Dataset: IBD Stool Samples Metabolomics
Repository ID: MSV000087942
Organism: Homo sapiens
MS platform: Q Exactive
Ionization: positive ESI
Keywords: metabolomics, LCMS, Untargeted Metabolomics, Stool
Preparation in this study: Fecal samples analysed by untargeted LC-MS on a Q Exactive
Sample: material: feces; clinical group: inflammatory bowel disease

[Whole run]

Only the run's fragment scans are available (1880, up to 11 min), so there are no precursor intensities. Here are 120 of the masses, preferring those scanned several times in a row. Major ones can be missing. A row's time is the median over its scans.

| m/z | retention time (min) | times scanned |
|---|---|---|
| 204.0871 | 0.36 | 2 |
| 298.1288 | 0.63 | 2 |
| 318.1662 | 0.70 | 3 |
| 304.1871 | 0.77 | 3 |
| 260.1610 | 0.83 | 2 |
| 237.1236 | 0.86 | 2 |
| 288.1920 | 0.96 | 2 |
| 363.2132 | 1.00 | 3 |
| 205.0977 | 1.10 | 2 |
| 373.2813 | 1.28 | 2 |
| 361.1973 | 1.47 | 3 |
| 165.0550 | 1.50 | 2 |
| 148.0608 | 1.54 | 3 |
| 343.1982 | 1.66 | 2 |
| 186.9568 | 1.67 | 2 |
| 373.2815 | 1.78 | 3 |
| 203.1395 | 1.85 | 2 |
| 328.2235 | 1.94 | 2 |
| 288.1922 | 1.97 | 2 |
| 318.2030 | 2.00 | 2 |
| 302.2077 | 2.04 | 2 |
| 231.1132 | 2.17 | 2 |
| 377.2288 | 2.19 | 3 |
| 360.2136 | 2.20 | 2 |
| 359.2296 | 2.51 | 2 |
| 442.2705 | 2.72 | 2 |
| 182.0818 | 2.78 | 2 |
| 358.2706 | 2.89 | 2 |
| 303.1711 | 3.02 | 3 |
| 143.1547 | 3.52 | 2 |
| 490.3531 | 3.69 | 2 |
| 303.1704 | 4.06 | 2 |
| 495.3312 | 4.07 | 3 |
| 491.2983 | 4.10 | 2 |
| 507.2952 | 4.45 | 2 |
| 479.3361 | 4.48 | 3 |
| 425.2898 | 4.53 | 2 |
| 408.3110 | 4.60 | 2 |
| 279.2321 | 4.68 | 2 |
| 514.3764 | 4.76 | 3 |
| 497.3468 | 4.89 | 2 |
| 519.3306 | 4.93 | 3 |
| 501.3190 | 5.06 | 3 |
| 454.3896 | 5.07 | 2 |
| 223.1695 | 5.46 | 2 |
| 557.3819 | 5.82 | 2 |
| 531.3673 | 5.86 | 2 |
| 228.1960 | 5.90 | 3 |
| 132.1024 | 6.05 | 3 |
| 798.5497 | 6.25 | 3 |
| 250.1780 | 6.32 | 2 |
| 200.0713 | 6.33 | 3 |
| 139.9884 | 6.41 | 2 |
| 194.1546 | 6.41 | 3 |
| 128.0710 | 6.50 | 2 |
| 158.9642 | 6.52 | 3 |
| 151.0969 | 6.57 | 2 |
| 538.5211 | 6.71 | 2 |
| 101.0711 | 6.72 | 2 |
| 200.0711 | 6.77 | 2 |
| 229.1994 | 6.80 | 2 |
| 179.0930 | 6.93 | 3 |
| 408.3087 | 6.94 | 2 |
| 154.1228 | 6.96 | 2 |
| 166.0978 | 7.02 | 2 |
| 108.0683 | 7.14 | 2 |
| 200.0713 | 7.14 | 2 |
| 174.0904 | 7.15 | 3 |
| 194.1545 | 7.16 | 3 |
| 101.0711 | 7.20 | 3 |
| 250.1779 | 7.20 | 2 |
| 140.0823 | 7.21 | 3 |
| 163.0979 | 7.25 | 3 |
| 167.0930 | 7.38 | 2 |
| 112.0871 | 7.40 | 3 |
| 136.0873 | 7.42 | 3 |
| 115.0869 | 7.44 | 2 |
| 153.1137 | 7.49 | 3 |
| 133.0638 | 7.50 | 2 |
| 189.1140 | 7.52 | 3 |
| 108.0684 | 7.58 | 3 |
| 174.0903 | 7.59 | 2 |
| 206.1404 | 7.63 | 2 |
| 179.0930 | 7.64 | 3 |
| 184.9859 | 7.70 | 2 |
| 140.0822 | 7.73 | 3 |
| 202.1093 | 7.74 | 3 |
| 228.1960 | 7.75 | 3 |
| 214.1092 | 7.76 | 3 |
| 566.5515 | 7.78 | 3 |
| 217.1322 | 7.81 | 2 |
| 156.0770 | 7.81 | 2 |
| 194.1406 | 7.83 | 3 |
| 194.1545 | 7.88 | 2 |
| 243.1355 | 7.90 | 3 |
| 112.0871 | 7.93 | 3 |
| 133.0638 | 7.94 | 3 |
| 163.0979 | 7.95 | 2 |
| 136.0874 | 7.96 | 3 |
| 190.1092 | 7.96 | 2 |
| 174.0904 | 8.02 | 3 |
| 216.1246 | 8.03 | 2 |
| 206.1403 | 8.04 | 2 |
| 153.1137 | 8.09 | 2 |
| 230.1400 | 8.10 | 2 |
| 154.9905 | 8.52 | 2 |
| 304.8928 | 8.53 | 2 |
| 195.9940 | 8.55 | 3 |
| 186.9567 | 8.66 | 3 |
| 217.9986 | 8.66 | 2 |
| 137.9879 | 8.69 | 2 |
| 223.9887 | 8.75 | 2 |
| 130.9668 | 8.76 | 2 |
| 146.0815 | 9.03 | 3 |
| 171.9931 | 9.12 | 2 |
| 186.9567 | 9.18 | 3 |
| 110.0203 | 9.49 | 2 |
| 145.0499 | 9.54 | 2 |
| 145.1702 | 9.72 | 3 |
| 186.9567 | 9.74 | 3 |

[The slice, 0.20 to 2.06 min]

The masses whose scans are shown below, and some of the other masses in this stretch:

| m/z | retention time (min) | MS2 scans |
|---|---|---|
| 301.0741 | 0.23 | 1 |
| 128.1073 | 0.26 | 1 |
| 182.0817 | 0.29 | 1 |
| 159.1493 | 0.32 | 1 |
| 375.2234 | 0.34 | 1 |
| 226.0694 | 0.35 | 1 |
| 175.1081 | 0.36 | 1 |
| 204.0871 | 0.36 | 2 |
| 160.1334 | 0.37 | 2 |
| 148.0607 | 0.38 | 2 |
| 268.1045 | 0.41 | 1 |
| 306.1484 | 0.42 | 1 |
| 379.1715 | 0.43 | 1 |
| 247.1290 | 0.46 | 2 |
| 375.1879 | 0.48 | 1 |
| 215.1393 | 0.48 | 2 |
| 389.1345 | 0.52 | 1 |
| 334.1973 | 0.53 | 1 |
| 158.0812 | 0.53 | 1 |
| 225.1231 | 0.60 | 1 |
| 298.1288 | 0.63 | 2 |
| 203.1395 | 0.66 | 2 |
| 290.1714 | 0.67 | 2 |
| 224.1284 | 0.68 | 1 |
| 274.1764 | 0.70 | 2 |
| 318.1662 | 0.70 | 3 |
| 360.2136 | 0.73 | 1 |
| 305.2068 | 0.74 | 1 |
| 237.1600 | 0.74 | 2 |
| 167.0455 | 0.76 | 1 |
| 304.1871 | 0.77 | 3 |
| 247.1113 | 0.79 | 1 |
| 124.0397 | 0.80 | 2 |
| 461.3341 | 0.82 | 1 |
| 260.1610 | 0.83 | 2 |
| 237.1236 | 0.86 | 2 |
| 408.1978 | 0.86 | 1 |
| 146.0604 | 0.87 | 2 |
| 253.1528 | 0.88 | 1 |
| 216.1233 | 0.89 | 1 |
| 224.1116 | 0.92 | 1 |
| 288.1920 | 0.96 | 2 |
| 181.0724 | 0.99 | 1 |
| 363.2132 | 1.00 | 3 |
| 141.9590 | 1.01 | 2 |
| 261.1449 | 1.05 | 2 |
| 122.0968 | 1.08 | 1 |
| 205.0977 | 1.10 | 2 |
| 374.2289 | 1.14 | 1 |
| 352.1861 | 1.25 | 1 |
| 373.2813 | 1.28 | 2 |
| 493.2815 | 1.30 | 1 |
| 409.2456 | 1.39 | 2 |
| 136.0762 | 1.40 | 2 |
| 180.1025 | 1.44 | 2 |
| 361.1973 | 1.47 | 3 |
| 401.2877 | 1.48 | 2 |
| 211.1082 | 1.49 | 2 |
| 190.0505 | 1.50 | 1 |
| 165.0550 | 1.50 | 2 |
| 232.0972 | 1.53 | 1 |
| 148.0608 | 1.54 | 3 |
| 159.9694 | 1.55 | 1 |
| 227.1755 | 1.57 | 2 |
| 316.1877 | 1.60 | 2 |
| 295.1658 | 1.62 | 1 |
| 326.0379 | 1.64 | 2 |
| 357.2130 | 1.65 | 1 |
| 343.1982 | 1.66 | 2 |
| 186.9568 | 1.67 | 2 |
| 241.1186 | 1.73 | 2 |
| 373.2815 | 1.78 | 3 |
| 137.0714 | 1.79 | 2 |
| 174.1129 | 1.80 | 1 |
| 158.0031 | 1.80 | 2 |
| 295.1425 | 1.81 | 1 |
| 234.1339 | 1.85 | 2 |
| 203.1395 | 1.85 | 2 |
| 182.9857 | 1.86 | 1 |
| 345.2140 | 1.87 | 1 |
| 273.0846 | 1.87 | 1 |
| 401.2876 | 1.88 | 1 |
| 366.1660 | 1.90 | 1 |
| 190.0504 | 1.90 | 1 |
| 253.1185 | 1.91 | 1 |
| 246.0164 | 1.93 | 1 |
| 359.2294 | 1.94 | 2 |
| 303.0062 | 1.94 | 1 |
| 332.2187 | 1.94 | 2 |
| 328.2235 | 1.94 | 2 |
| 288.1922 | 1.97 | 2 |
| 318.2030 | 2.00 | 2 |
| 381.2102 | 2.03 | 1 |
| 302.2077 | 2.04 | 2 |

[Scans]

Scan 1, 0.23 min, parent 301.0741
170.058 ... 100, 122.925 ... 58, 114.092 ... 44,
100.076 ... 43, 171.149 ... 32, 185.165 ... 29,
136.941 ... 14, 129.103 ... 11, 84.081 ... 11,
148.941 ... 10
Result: Low-mass fragments fit 100.076 C5H10NO+, 84.081 C5H10N+.

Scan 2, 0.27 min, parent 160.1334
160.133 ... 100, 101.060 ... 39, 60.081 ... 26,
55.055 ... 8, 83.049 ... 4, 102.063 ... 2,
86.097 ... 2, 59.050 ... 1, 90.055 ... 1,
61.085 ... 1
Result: The ion is C8H18NO2+.
Peak assignments:
  m/z 55.055 C4H7+
  m/z 60.081 C3H10N+
  m/z 83.049 C5H7O+
  m/z 101.060 C5H9O2+ (C3H9N lost)
  m/z 160.133 C8H18NO2+ (precursor)

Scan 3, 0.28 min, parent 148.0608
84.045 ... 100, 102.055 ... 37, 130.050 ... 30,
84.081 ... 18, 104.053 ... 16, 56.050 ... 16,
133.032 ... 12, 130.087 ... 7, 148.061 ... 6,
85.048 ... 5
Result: Level 2: glutamic acid | C5H9NO4 | [M+H]+ | NC(CCC(=O)O)C(=O)O. Belongs to Carboxylic acids and derivatives.
Peak assignments:
  m/z 56.050 C3H6N+ (C2H4O4 lost)
  m/z 84.045 C4H6NO+ (CH2O2 + H2O lost)
  m/z 102.055 C4H8NO2+ (CH2O2 lost)
  m/z 130.050 C5H8NO3+ (H2O lost)
  m/z 148.061 C5H10NO4+ (precursor)

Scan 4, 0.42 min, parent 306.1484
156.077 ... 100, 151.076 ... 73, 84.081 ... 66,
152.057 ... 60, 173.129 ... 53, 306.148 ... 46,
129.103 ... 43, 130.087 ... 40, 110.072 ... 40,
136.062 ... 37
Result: Candidate ion formulas, none certain: C12H24N3O4S+, score 0.77. If right, neutral C12H23N3O4S, [M+H]+. If C12H24N3O4S+: assigned ions: 173.129 C8H17N2O2+, 156.077 C6H10N3O2+, 151.076 C9H11O2+, 130.087 C6H12NO2+, 129.103 C6H13N2O+, 110.072 C5H8N3+, 84.081 C5H10N+.

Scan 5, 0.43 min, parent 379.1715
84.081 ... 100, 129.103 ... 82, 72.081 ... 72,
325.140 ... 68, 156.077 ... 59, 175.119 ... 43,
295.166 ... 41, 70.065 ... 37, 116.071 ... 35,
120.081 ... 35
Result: Losses from the precursor: 3 H2O to 325.140. Low-mass fragments fit 156.077 C6H10N3O2+, 129.103 C6H13N2O+, 120.081 C8H10N+, 116.071 C5H10NO2+, 84.081 C5H10N+, 72.081 C4H10N+, 70.065 C4H8N+. Possible markers: 120.081 (phenylalanine immonium), 84.081 (lysine or pipecolate immonium), 70.065 (proline immonium).

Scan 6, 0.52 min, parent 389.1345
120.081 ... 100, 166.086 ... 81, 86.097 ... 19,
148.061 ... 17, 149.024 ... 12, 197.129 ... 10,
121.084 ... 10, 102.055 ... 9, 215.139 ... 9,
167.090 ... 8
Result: Low-mass fragments fit 148.061 C5H10NO4+, 120.081 C8H10N+, 102.055 C4H8NO2+, 86.097 C5H12N+. Possible markers: 120.081 (phenylalanine immonium), 86.097 (leucine or isoleucine immonium).

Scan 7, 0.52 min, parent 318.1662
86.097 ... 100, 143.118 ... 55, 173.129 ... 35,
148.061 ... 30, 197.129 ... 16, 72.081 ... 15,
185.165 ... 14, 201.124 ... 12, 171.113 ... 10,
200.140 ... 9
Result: Ion C13H24N3O6+, likely [M+H]+ of C13H23N3O6; structure open. Likely class: Polypeptides.
Peak assignments:
  m/z 72.081 C4H10N+
  m/z 86.097 C5H12N+
  m/z 143.118 C7H15N2O+
  m/z 148.061 C5H10NO4+
  m/z 171.113 C8H15N2O2+
  m/z 173.129 C8H17N2O2+
  m/z 185.165 C10H21N2O+
  m/z 197.129 C10H17N2O2+
  m/z 200.140 C9H18N3O2+
  m/z 201.124 C9H17N2O3+

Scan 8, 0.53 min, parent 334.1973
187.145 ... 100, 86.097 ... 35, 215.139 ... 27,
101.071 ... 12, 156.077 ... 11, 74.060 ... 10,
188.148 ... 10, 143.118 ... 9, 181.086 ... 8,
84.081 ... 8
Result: Tentatively Leu-Thr-Thr, CC(C)CC(N)C(=O)NC(C(=O)NC(C(=O)O)C(C)O)C(C)O or a related isomer (C14H27N3O6, [M+H]+).
Peak assignments:
  m/z 74.060 C3H8NO+
  m/z 84.081 C5H10N+
  m/z 86.097 C5H12N+
  m/z 101.071 C4H9N2O+
  m/z 143.118 C7H15N2O+
  m/z 156.077 C6H10N3O2+
  m/z 181.086 C10H13O3+
  m/z 187.145 C9H19N2O2+
  m/z 215.139 C10H19N2O3+
Ranked candidates for C14H27N3O6 [M+H]+:
  28% Leu-Thr-Thr, CC(C)CC(N)C(=O)NC(C(=O)NC(C(=O)O)C(C)O)C(C)O
  8% Ile-Thr-Thr, CCC(C)C(N)C(=O)NC(C(=O)NC(C(=O)O)C(C)O)C(C)O
  64% none of these

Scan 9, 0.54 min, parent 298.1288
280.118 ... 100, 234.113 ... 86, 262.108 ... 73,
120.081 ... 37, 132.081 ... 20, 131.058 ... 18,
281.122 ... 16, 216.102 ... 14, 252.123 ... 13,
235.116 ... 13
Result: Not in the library, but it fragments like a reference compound (O=CC(NC(Cc1ccccc1)C(=O)O)C(O)C(O)C(O)CO) offset by -30.0106 = -CH2O. Formula C14H19NO6, [M+H]+. The link is tentative.
Peak assignments:
  m/z 120.081 C8H10N+
  m/z 132.081 C9H10N+
  m/z 216.102 C13H14NO2+
  m/z 234.113 C13H16NO3+ (CH2O2 + H2O lost)
  m/z 252.123 C13H18NO4+ (CH2O2 lost)
  m/z 262.108 C14H16NO4+ (2 H2O lost)
  m/z 280.118 C14H18NO5+ (H2O lost)

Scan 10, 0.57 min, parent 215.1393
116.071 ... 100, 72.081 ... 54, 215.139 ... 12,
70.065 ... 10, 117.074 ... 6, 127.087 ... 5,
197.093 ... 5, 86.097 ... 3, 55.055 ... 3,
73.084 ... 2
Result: [M+H]+, C10H18N2O3, CC(C)C(N)C(=O)N1CCCC1C(=O)O, Valylproline [level 2]. Compound class: Organic acids and derivatives > Carboxylic acids and derivatives.
Peak assignments:
  m/z 55.055 C4H7+
  m/z 70.065 C4H8N+ pyrrolinium (proline/pyrrolidine immonium)
  m/z 72.081 C4H10N+ valine immonium
  m/z 86.097 C5H12N+
  m/z 116.071 C5H10NO2+ from *N1CCCC1C(=O)O
  m/z 215.139 C10H19N2O3+ (precursor)

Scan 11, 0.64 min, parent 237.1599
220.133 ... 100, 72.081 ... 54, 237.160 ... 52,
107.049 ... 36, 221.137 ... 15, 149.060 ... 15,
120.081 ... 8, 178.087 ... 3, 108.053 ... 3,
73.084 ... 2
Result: Ion C13H21N2O2+, likely [M+H]+ of C13H20N2O2; structure open. Likely class: Benzene and substituted derivatives.
Peak assignments:
  m/z 72.081 C4H10N+
  m/z 107.049 C7H7O+
  m/z 120.081 C8H10N+
  m/z 149.060 C9H9O2+ (C4H12N2 lost)
  m/z 220.133 C13H18NO2+ (NH3 lost)
  m/z 237.160 C13H21N2O2+ (precursor)
Ranked candidates for C13H20N2O2 [M+H]+:
  10% N-(4-aminobutyl)-3-(2-hydroxyphenyl)propanamide, NCCCCNC(=O)CCc1ccccc1O
  8% N-(4-aminobutyl)-3-(4-hydroxyphenyl)propanimidic acid, NCCCCNC(=O)CCc1ccc(O)cc1
  3% NCCCCNC(=O)CCc1cccc(O)c1 (in silico)
  79% none of these

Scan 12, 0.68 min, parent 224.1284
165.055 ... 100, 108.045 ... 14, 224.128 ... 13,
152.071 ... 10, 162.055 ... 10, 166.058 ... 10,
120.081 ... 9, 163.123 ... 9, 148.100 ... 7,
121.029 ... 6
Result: The ion is C12H18NO3+.
Peak assignments:
  m/z 108.045 C6H6NO+
  m/z 120.081 C8H10N+
  m/z 121.029 C7H5O2+
  m/z 152.071 C8H10NO2+ (C4H8O lost)
  m/z 162.055 C9H8NO2+
  m/z 165.055 C9H9O3+ (C3H9N lost)
  m/z 224.128 C12H18NO3+ (precursor)

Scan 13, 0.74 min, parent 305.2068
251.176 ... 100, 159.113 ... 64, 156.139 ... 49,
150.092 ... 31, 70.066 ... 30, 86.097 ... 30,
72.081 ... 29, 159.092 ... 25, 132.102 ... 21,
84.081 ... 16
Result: Candidate ion formulas, none certain: C14H29N2O5+, score 0.25. Losses from the precursor: 3 H2O to 251.176. Low-mass fragments fit 159.113 C7H15N2O2+, 156.139 C9H18NO+, 132.102 C6H14NO2+, 86.097 C5H12N+, 84.081 C5H10N+, 72.081 C4H10N+, 70.066 C4H8N+. Possible markers: 86.097 (leucine or isoleucine immonium), 84.081 (lysine or pipecolate immonium), 70.066 (proline immonium).

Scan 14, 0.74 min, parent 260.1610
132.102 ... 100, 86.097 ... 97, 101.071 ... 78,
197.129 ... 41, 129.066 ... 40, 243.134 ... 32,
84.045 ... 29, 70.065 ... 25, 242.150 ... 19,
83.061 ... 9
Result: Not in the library, but it fragments like gamma-Glutamylleucine (CC(C)CC(NC(=O)CCC(N)C(=O)O)C(=O)O) offset by -0.9840 = +HN -O. Ion C11H22N3O4+, neutral C11H21N3O4. Treat the relationship as a lead only.
Peak assignments:
  m/z 83.061 C4H7N2+
  m/z 84.045 C4H6NO+
  m/z 86.097 C5H12N+
  m/z 101.071 C4H9N2O+
  m/z 129.066 C5H9N2O2+
  m/z 132.102 C6H14NO2+
  m/z 197.129 C10H17N2O2+ (CH5NO2 lost)
  m/z 242.150 C11H20N3O3+ (H2O lost)
  m/z 243.134 C11H19N2O4+ (NH3 lost)

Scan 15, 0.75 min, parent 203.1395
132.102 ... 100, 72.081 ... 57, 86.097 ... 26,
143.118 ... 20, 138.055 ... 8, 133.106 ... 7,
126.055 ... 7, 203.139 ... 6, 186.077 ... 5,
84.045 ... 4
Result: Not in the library, but it fragments like Gly-Ile (CCC(C)C(NC(=O)CN)C(=O)O) offset by +14.0157 = +CH2. Formula C9H18N2O3, [M+H]+. The scaffold is a hypothesis.
Peak assignments:
  m/z 72.081 C4H10N+
  m/z 84.045 C4H6NO+
  m/z 86.097 C5H12N+
  m/z 126.055 C6H8NO2+
  m/z 132.102 C6H14NO2+ (C3H5NO lost)
  m/z 143.118 C7H15N2O+ (C2H4O2 lost)
  m/z 203.139 C9H19N2O3+ (precursor)

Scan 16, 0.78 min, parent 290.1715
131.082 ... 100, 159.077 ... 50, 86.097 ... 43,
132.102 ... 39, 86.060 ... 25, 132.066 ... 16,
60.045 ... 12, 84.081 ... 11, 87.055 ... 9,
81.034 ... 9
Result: Ion C12H24N3O5+, likely [M+H]+ of C12H23N3O5; structure open. Likely class: Carboxylic acids and derivatives.
Peak assignments:
  m/z 60.045 C2H6NO+
  m/z 81.034 C5H5O+
  m/z 84.081 C5H10N+
  m/z 86.060 C4H8NO+
  m/z 86.097 C5H12N+
  m/z 87.055 C3H7N2O+
  m/z 131.082 C5H11N2O2+
  m/z 132.066 C5H10NO3+
  m/z 132.102 C6H14NO2+
  m/z 159.077 C6H11N2O3+
Ranked candidates for C12H23N3O5 [M+H]+:
  14% Gly-Thr-Leu, CC(C)CC(NC(=O)C(NC(=O)CN)C(C)O)C(=O)O
  3% Gly-Thr-Ile, CCC(C)C(NC(=O)C(NC(=O)CN)C(C)O)C(=O)O
  83% none of these

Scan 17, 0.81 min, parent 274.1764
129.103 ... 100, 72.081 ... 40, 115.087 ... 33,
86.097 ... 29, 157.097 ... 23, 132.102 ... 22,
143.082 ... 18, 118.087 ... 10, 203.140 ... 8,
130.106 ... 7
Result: The ion is C12H24N3O4+. This ion alone may not settle the call.
Peak assignments:
  m/z 72.081 C4H10N+
  m/z 86.097 C5H12N+
  m/z 115.087 C5H11N2O+
  m/z 118.087 C5H12NO2+
  m/z 129.103 C6H13N2O+
  m/z 132.102 C6H14NO2+
  m/z 143.082 C6H11N2O2+
  m/z 157.097 C7H13N2O2+
  m/z 203.140 C9H19N2O3+ (C3H5NO lost)

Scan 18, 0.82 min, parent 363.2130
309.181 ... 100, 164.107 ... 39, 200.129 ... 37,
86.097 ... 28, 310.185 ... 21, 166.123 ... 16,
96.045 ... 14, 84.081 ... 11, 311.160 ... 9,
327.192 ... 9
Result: Ion C16H31N2O7+, likely [M+H]+ of C16H30N2O7; structure open.
Peak assignments:
  m/z 84.081 C5H10N+
  m/z 86.097 C5H12N+
  m/z 96.045 C5H6NO+
  m/z 164.107 C10H14NO+
  m/z 166.123 C10H16NO+
  m/z 200.129 C10H18NO3+
  m/z 309.181 C16H25N2O4+ (3 H2O lost)
  m/z 311.160 C15H23N2O5+
  m/z 327.192 C16H27N2O5+ (2 H2O lost)

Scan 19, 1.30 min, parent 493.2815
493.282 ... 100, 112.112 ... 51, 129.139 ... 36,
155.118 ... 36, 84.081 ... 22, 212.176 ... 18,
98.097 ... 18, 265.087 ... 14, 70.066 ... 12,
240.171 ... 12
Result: Tentatively O=C1C2c3cc(ccc3OC2c2ccc(O)cc2)C2CC(O)=NCCCN1CCCCNCCCN2 or a related isomer (C28H36N4O4, [M+H]+). Likely class: 2-arylbenzofuran flavonoids.
Peak assignments:
  m/z 70.066 C4H8N+
  m/z 84.081 C5H10N+
  m/z 98.097 C6H12N+
  m/z 112.112 C7H14N+
  m/z 129.139 C7H17N2+
  m/z 155.118 C8H15N2O+
  m/z 212.176 C11H22N3O+
  m/z 240.171 C12H22N3O2+
  m/z 265.087 C17H13O3+
  m/z 493.282 C28H37N4O4+ (precursor)
Ranked candidates for C28H36N4O4 [M+H]+:
  36% O=C1C2c3cc(ccc3OC2c2ccc(O)cc2)C2CC(O)=NCCCN1CCCCNCCCN2
  12% O=C1CC2NCCCNCCCCN(CCCN1)C(=O)C1c3c(cccc32)OC1c1ccc(O)cc1
  9% O=C1CC2NCCCNCCCCN(CCCN1)C(=O)C=Cc1ccc(O)c(c1)Oc1ccc2cc1
  6% O=C1CC2NCCCCNCCCN(CCCN1)C(=O)C1c3cc2ccc3OC1c1ccc(O)cc1
  37% none of these

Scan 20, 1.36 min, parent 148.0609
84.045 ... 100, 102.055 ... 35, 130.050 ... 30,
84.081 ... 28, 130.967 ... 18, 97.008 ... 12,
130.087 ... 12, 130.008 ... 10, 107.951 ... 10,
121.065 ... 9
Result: glutamic acid, NC(CCC(=O)O)C(=O)O; C5H9NO4, [M+H]+. No standard was run. Likely class: Carboxylic acids and derivatives.
Peak assignments:
  m/z 84.045 C4H6NO+ (CH2O2 + H2O lost)
  m/z 102.055 C4H8NO2+ (CH2O2 lost)
  m/z 130.050 C5H8NO3+ (H2O lost)
Ranked candidates for C5H9NO4 [M+H]+:
  93% glutamic acid, NC(CCC(=O)O)C(=O)O
  7% none of these

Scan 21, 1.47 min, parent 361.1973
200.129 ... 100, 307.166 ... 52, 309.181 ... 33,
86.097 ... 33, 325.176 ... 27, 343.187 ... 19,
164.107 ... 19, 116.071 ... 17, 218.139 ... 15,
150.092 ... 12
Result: Ion C16H29N2O7+, likely [M+H]+ of C16H28N2O7; structure open.
Peak assignments:
  m/z 86.097 C5H12N+
  m/z 116.071 C5H10NO2+
  m/z 150.092 C9H12NO+
  m/z 164.107 C10H14NO+
  m/z 200.129 C10H18NO3+
  m/z 218.139 C10H20NO4+
  m/z 307.166 C16H23N2O4+ (3 H2O lost)
  m/z 325.176 C16H25N2O5+ (2 H2O lost)
  m/z 343.187 C16H27N2O6+ (H2O lost)

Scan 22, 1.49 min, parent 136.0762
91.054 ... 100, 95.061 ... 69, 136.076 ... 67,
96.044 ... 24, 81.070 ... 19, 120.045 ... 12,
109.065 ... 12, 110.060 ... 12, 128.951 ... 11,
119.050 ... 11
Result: The ion is C8H10NO+.
Peak assignments:
  m/z 81.070 C6H9+ (C2HNO lost)
  m/z 91.054 C7H7+ (CH3NO lost)
  m/z 96.044 C5H6NO+ (C3H4 lost)
  m/z 109.065 C7H9O+ (HCN lost)
  m/z 110.060 C6H8NO+ (C2H2 lost)
  m/z 119.050 C8H7O+ (NH3 lost)
  m/z 120.045 C7H6NO+ (CH4 lost)
  m/z 136.076 C8H10NO+ (precursor)

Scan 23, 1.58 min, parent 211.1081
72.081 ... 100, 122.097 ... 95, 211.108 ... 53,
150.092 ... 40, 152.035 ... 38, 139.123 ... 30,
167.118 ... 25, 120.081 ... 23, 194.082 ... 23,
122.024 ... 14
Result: Ion C10H15N2O3+, likely [M+H]+ of C10H14N2O3; structure open.
Peak assignments:
  m/z 72.081 C4H10N+
  m/z 120.081 C8H10N+ (C2H5NO3 lost)
  m/z 122.024 C6H4NO2+ (C4H11NO lost)
  m/z 122.097 C8H12N+ (C2H3NO3 lost)
  m/z 139.123 C8H15N2+ (C2O3 lost)
  m/z 150.092 C9H12NO+ (CH3NO2 lost)
  m/z 152.035 C7H6NO3+ (C3H9N lost)
  m/z 167.118 C9H15N2O+ (CO2 lost)
  m/z 194.082 C10H12NO3+ (NH3 lost)
  m/z 211.108 C10H15N2O3+ (precursor)
Ranked candidates for C10H14N2O3 [M+H]+:
  12% NCCCCn1c(C=O)ccc1C(=O)O (in silico)
  88% none of these

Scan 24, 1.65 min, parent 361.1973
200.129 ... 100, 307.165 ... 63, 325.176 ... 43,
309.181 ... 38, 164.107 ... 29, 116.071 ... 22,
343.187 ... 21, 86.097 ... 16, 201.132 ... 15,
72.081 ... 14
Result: Ion C16H29N2O7+, likely [M+H]+ of C16H28N2O7; structure open.
Peak assignments:
  m/z 72.081 C4H10N+
  m/z 86.097 C5H12N+
  m/z 116.071 C5H10NO2+
  m/z 164.107 C10H14NO+
  m/z 200.129 C10H18NO3+
  m/z 307.165 C16H23N2O4+ (3 H2O lost)
  m/z 325.176 C16H25N2O5+ (2 H2O lost)
  m/z 343.187 C16H27N2O6+ (H2O lost)

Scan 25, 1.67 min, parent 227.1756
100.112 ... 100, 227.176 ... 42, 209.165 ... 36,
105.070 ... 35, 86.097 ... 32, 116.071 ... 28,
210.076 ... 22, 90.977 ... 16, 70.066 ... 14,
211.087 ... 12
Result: The ion is C12H23N2O2+.
Peak assignments:
  m/z 70.066 C4H8N+
  m/z 86.097 C5H12N+
  m/z 100.112 C6H14N+
  m/z 105.070 C8H9+
  m/z 116.071 C5H10NO2+
  m/z 209.165 C12H21N2O+ (H2O lost)
  m/z 227.176 C12H23N2O2+ (precursor)

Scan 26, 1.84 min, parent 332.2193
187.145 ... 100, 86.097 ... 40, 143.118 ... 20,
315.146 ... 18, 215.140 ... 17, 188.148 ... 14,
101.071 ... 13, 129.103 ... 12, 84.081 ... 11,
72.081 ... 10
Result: Ion C15H30N3O5+, likely [M+H]+ of C15H29N3O5; structure open.
Peak assignments:
  m/z 72.081 C4H10N+
  m/z 84.081 C5H10N+
  m/z 86.097 C5H12N+
  m/z 101.071 C4H9N2O+
  m/z 129.103 C6H13N2O+
  m/z 143.118 C7H15N2O+
  m/z 187.145 C9H19N2O2+
  m/z 215.140 C10H19N2O3+
Ranked candidates for C15H29N3O5 [M+H]+:
  16% Thr-Leu-Val, CC(C)CC(NC(=O)C(N)C(C)O)C(=O)NC(C(=O)O)C(C)C
  11% Thr-Ile-Val, CCC(C)C(NC(=O)C(N)C(C)O)C(=O)NC(C(=O)O)C(C)C
  73% none of these

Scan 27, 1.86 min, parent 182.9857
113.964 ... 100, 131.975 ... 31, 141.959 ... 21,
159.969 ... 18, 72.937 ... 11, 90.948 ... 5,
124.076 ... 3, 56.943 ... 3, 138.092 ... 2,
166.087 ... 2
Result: Likely inorganic or metal-containing ion.

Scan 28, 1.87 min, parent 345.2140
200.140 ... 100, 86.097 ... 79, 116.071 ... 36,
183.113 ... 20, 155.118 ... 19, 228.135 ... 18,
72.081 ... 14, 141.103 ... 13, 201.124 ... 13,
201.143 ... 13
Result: Tentatively Asn-Ile-Val, CCC(C)C(NC(=O)C(N)CC(N)=O)C(=O)NC(C(=O)O)C(C)C or a related isomer (C15H28N4O5, [M+H]+).
Peak assignments:
  m/z 72.081 C4H10N+
  m/z 86.097 C5H12N+
  m/z 116.071 C5H10NO2+
  m/z 141.103 C7H13N2O+
  m/z 155.118 C8H15N2O+
  m/z 183.113 C9H15N2O2+
  m/z 200.140 C9H18N3O2+
  m/z 201.124 C9H17N2O3+
  m/z 228.135 C10H18N3O3+
Ranked candidates for C15H28N4O5 [M+H]+:
  29% Asn-Ile-Val, CCC(C)C(NC(=O)C(N)CC(N)=O)C(=O)NC(C(=O)O)C(C)C
  7% Asn-Leu-Val, CC(C)CC(NC(=O)C(N)CC(N)=O)C(=O)NC(C(=O)O)C(C)C
  64% none of these

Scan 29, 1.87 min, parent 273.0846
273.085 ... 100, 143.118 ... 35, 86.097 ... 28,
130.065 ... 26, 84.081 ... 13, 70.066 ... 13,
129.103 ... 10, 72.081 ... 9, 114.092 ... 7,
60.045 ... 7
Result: Best ion formula, uncertain: C12H14N2NaO4+. This ion alone may not settle the call.

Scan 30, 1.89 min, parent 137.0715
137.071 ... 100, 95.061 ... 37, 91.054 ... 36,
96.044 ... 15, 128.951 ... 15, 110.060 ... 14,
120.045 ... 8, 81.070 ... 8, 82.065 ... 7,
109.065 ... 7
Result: The ion is C7H9N2O+.
Peak assignments:
  m/z 81.070 C6H9+ (CN2O lost)
  m/z 82.065 C5H8N+ (C2HNO lost)
  m/z 95.061 C5H7N2+ (C2H2O lost)
  m/z 96.044 C5H6NO+ (C2H3N lost)
  m/z 110.060 C6H8NO+ (HCN lost)
  m/z 120.045 C7H6NO+ (NH3 lost)
  m/z 137.071 C7H9N2O+ (precursor)

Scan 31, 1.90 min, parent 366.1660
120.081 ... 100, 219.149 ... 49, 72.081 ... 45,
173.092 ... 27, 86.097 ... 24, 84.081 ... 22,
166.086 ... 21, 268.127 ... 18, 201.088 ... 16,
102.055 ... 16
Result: Tentatively Glu-Ala-Phe, CC(NC(=O)C(N)CCC(=O)O)C(=O)NC(Cc1ccccc1)C(=O)O or a related isomer (C17H23N3O6, [M+H]+).
Peak assignments:
  m/z 72.081 C4H10N+
  m/z 84.081 C5H10N+
  m/z 86.097 C5H12N+
  m/z 102.055 C4H8NO2+
  m/z 120.081 C8H10N+
  m/z 166.086 C9H12NO2+
  m/z 173.092 C7H13N2O3+
  m/z 201.088 C8H13N2O4+
  m/z 219.149 C13H19N2O+
Ranked candidates for C17H23N3O6 [M+H]+:
  42% Glu-Ala-Phe, CC(NC(=O)C(N)CCC(=O)O)C(=O)NC(Cc1ccccc1)C(=O)O
  58% none of these

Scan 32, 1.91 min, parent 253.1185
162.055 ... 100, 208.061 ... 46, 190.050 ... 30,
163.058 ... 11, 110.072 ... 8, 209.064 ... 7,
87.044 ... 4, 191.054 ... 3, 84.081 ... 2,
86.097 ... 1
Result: Ion C12H17N2O4+, likely [M+NH4]+ of C12H13NO4; structure open.
Peak assignments:
  m/z 162.055 C9H8NO2+ (C3H9NO2 lost)
  m/z 190.050 C10H8NO3+
  m/z 208.061 C10H10NO4+ (C2H7N lost)

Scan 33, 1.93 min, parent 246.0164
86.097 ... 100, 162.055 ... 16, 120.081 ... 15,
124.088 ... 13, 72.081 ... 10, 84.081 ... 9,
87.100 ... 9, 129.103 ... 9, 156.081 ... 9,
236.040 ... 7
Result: Best ion formula, uncertain: C10H9KNO4+. This ion alone may not settle the call. Some main peaks are unassigned, so the spectrum may be mixed.

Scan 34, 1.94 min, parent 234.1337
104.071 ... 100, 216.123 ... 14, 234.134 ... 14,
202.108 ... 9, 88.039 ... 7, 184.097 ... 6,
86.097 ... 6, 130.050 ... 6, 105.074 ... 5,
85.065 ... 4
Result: Tentatively Methyl pantothenate, COC(=O)CCNC(=O)C(O)C(C)(C)CO (C10H19NO5, [M+H]+). Likely class: Carboxylic acids and derivatives.
Peak assignments:
  m/z 85.065 C5H9O+
  m/z 86.097 C5H12N+
  m/z 88.039 C3H6NO2+
  m/z 104.071 C4H10NO2+
  m/z 130.050 C5H8NO3+
  m/z 184.097 C9H14NO3+
  m/z 202.108 C9H16NO4+ (CH4O lost)
  m/z 216.123 C10H18NO4+ (H2O lost)
  m/z 234.134 C10H20NO5+ (precursor)
Ranked candidates for C10H19NO5 [M+H]+:
  65% Methyl pantothenate, COC(=O)CCNC(=O)C(O)C(C)(C)CO
  35% none of these

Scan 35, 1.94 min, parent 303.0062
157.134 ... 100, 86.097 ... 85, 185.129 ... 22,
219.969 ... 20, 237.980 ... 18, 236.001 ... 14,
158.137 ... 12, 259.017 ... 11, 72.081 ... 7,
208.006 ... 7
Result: Losses from the precursor: CO2 to 259.017. Low-mass fragments fit 86.097 C5H12N+, 72.081 C4H10N+. Possible markers: 86.097 (leucine or isoleucine immonium).

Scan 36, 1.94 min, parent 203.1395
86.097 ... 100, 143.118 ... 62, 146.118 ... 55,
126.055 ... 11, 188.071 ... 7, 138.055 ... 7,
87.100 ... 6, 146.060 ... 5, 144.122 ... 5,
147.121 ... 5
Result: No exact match. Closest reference: Gly-Ile, CCC(C)C(NC(=O)CN)C(=O)O ([M+H]+ 189.1234), shifted by +14.0157 (+CH2). So [M+H]+ of C9H18N2O3. The formula is firmer than the structure.
Peak assignments:
  m/z 86.097 C5H12N+
  m/z 126.055 C6H8NO2+
  m/z 143.118 C7H15N2O+ (C2H4O2 lost)
  m/z 146.118 C7H16NO2+ (C2H3NO lost)

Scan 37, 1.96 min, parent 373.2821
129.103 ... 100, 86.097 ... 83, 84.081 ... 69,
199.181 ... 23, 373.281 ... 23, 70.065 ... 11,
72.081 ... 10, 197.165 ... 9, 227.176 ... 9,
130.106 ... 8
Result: Tentatively Lys-Ile-Leu, CCC(C)C(NC(=O)C(N)CCCCN)C(=O)NC(CC(C)C)C(=O)O or a related isomer (C18H36N4O4, [M+H]+). Likely class: Polypeptides.
Peak assignments:
  m/z 70.065 C4H8N+
  m/z 72.081 C4H10N+
  m/z 84.081 C5H10N+
  m/z 86.097 C5H12N+
  m/z 129.103 C6H13N2O+
  m/z 197.165 C11H21N2O+
  m/z 199.181 C11H23N2O+
  m/z 227.176 C12H23N2O2+
  m/z 373.281 C18H37N4O4+ (precursor)

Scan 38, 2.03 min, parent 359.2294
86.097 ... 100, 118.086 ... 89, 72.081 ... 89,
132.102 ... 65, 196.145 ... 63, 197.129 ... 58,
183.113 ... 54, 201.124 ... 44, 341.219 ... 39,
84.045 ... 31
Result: Tentatively Gln-Val-Leu, CC(C)CC(NC(=O)C(NC(=O)C(N)CCC(N)=O)C(C)C)C(=O)O or a related isomer (C16H30N4O5, [M+H]+).
Peak assignments:
  m/z 72.081 C4H10N+
  m/z 84.045 C4H6NO+
  m/z 86.097 C5H12N+
  m/z 118.086 C5H12NO2+
  m/z 132.102 C6H14NO2+
  m/z 183.113 C9H15N2O2+
  m/z 196.145 C10H18N3O+
  m/z 197.129 C10H17N2O2+
  m/z 201.124 C9H17N2O3+
  m/z 341.219 C16H29N4O4+ (H2O lost)
Ranked candidates for C16H30N4O5 [M+H]+:
  33% Gln-Val-Leu, CC(C)CC(NC(=O)C(NC(=O)C(N)CCC(N)=O)C(C)C)C(=O)O
  12% Gln-Val-Ile, CCC(C)C(NC(=O)C(NC(=O)C(N)CCC(N)=O)C(C)C)C(=O)O
  55% none of these

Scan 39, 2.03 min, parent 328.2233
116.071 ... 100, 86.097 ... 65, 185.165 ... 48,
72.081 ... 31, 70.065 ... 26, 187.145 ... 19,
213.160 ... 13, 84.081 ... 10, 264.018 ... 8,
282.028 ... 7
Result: Ion C16H30N3O4+, likely [M+H]+ of C16H29N3O4; structure open. Likely class: Carboxylic acids and derivatives.
Peak assignments:
  m/z 70.065 C4H8N+
  m/z 72.081 C4H10N+
  m/z 84.081 C5H10N+
  m/z 86.097 C5H12N+
  m/z 116.071 C5H10NO2+
  m/z 185.165 C10H21N2O+
  m/z 187.145 C9H19N2O2+
  m/z 213.160 C11H21N2O2+
Ranked candidates for C16H29N3O4 [M+H]+:
  10% Ile-Val-Pro, CCC(C)C(N)C(=O)NC(C(=O)N1CCCC1C(=O)O)C(C)C
  8% Val-Ile-Pro, CCC(C)C(NC(=O)C(N)C(C)C)C(=O)N1CCCC1C(=O)O
  6% Leu-Val-Pro, CC(C)CC(N)C(=O)NC(C(=O)N1CCCC1C(=O)O)C(C)C
  4% Val-Leu-Pro, CC(C)CC(NC(=O)C(N)C(C)C)C(=O)N1CCCC1C(=O)O
  72% none of these

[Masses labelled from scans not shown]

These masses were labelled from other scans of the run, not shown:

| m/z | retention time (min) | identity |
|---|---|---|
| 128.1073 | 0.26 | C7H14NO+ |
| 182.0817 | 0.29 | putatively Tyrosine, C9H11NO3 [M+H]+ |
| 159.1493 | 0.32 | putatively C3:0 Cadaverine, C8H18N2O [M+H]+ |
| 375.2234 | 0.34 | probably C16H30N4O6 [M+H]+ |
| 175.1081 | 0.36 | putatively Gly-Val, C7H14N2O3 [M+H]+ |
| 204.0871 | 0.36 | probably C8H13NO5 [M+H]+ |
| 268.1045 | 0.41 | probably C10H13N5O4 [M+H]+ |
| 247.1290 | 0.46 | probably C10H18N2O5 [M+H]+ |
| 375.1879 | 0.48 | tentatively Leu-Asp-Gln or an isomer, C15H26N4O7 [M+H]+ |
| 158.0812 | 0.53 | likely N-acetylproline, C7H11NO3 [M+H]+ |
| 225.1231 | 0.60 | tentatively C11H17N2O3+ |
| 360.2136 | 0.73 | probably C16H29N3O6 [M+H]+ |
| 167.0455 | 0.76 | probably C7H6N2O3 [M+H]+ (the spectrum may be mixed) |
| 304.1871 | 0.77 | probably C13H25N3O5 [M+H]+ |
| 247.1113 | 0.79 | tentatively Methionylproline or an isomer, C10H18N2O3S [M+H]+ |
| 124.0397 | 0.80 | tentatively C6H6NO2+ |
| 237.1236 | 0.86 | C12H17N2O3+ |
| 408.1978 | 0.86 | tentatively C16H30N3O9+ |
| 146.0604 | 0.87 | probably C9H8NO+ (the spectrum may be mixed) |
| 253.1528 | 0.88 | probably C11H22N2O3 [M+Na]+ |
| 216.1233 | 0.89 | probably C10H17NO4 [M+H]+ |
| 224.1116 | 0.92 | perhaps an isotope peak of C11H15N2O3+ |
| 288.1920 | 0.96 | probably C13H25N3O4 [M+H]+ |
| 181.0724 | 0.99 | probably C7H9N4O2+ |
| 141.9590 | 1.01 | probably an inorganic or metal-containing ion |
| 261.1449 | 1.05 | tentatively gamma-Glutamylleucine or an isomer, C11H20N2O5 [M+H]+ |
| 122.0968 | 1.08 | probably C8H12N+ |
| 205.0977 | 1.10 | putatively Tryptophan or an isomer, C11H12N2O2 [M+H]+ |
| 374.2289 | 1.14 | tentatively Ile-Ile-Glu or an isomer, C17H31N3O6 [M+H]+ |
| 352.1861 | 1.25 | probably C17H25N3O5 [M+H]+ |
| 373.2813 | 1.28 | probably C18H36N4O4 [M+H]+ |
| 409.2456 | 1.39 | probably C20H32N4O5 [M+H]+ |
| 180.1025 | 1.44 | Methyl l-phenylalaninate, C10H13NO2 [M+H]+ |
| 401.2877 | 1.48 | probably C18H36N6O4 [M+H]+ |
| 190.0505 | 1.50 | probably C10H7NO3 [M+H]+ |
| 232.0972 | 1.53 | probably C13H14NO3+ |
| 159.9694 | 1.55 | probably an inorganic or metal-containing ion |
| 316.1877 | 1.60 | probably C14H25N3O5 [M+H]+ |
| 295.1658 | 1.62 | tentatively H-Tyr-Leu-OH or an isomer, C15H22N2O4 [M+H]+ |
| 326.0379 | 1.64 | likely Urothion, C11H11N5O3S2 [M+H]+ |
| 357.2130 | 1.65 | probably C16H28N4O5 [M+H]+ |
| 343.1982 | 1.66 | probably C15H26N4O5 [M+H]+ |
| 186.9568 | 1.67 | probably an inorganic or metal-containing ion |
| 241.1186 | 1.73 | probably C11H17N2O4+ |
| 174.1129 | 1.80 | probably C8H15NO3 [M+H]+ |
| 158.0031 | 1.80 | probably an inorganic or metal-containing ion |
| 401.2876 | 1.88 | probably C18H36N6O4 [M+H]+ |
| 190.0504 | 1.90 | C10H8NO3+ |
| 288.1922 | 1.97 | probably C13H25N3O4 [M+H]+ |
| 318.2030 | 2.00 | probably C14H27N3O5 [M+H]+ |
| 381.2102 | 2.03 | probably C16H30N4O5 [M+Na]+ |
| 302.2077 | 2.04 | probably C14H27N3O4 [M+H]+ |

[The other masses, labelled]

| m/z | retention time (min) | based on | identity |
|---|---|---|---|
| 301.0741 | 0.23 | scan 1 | not assigned |
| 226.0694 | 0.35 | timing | probably [M+Na]+ of the molecule that gives 204.0871 (C8H13NO5) |
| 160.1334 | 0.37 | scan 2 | C8H18NO2+ |
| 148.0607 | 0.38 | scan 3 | putatively glutamic acid, C5H9NO4 [M+H]+ |
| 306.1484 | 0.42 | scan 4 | not assigned |
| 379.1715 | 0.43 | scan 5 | not assigned |
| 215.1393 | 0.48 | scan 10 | putatively Valylproline, C10H18N2O3 [M+H]+ |
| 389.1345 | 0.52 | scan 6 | not assigned |
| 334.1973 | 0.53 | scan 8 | tentatively Leu-Thr-Thr or an isomer, C14H27N3O6 [M+H]+ |
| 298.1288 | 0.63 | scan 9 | probably C14H19NO6 [M+H]+ |
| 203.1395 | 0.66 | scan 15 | probably C9H18N2O3 [M+H]+ |
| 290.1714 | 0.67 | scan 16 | probably C12H23N3O5 [M+H]+ |
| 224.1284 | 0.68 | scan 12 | C12H18NO3+ |
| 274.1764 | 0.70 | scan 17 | probably C12H24N3O4+ |
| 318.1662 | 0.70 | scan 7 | probably C13H23N3O6 [M+H]+ |
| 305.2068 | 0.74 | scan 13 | not assigned |
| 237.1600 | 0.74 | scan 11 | probably C13H20N2O2 [M+H]+ |
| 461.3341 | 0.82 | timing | probably [2M+H]+ of the molecule that gives 253.1528 (C11H22N2O3) |
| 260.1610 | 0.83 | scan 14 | C11H22N3O4+ |
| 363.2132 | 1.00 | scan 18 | probably C16H30N2O7 [M+H]+ |
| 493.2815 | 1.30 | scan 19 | tentatively O=C1C2c3cc(ccc3OC2c2ccc(O)cc2)C2CC(O)=NCCCN1CCCCNCCCN2 or an isomer, C28H36N4O4 [M+H]+ |
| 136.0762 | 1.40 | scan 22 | C8H10NO+ |
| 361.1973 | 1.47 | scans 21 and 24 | probably C16H28N2O7 [M+H]+ |
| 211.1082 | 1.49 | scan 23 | probably C10H14N2O3 [M+H]+ |
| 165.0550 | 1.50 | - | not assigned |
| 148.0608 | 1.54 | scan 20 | glutamic acid, C5H9NO4 [M+H]+ |
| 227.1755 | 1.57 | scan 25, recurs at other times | C12H23N2O2+ (perhaps background, or a peak's tail) |
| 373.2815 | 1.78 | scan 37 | tentatively Lys-Ile-Leu or an isomer, C18H36N4O4 [M+H]+ |
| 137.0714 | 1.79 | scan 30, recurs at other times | C7H9N2O+ (perhaps background, or a peak's tail) |
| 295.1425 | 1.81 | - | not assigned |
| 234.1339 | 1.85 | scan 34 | tentatively Methyl pantothenate, C10H19NO5 [M+H]+ |
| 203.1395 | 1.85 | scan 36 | probably C9H18N2O3 [M+H]+ |
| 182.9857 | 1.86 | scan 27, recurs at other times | probably an inorganic or metal-containing ion (perhaps background, or a peak's tail) |
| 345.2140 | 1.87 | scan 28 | tentatively Asn-Ile-Val or an isomer, C15H28N4O5 [M+H]+ |
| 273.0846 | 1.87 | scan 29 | tentatively C12H14N2NaO4+ |
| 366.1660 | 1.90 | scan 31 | tentatively Glu-Ala-Phe or an isomer, C17H23N3O6 [M+H]+ |
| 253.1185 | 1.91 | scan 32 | probably C12H13NO4 [M+NH4]+ |
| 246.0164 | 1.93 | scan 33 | tentatively C10H9KNO4+ (the spectrum may be mixed) |
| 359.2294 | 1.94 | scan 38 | tentatively Gln-Val-Leu or an isomer, C16H30N4O5 [M+H]+ |
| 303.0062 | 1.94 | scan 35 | not assigned |
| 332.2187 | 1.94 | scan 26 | probably C15H29N3O5 [M+H]+ |
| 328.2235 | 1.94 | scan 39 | probably C16H29N3O4 [M+H]+ |

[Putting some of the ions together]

- At 0.36 min, 2 masses probably come from one molecule, C8H13NO5: 204.0871 [M+H]+ and 226.0694 [M+Na]+.
- At 0.88 min, 2 masses probably come from one molecule, C11H22N2O3: 253.1528 [M+Na]+ and 461.3341 [2M+H]+.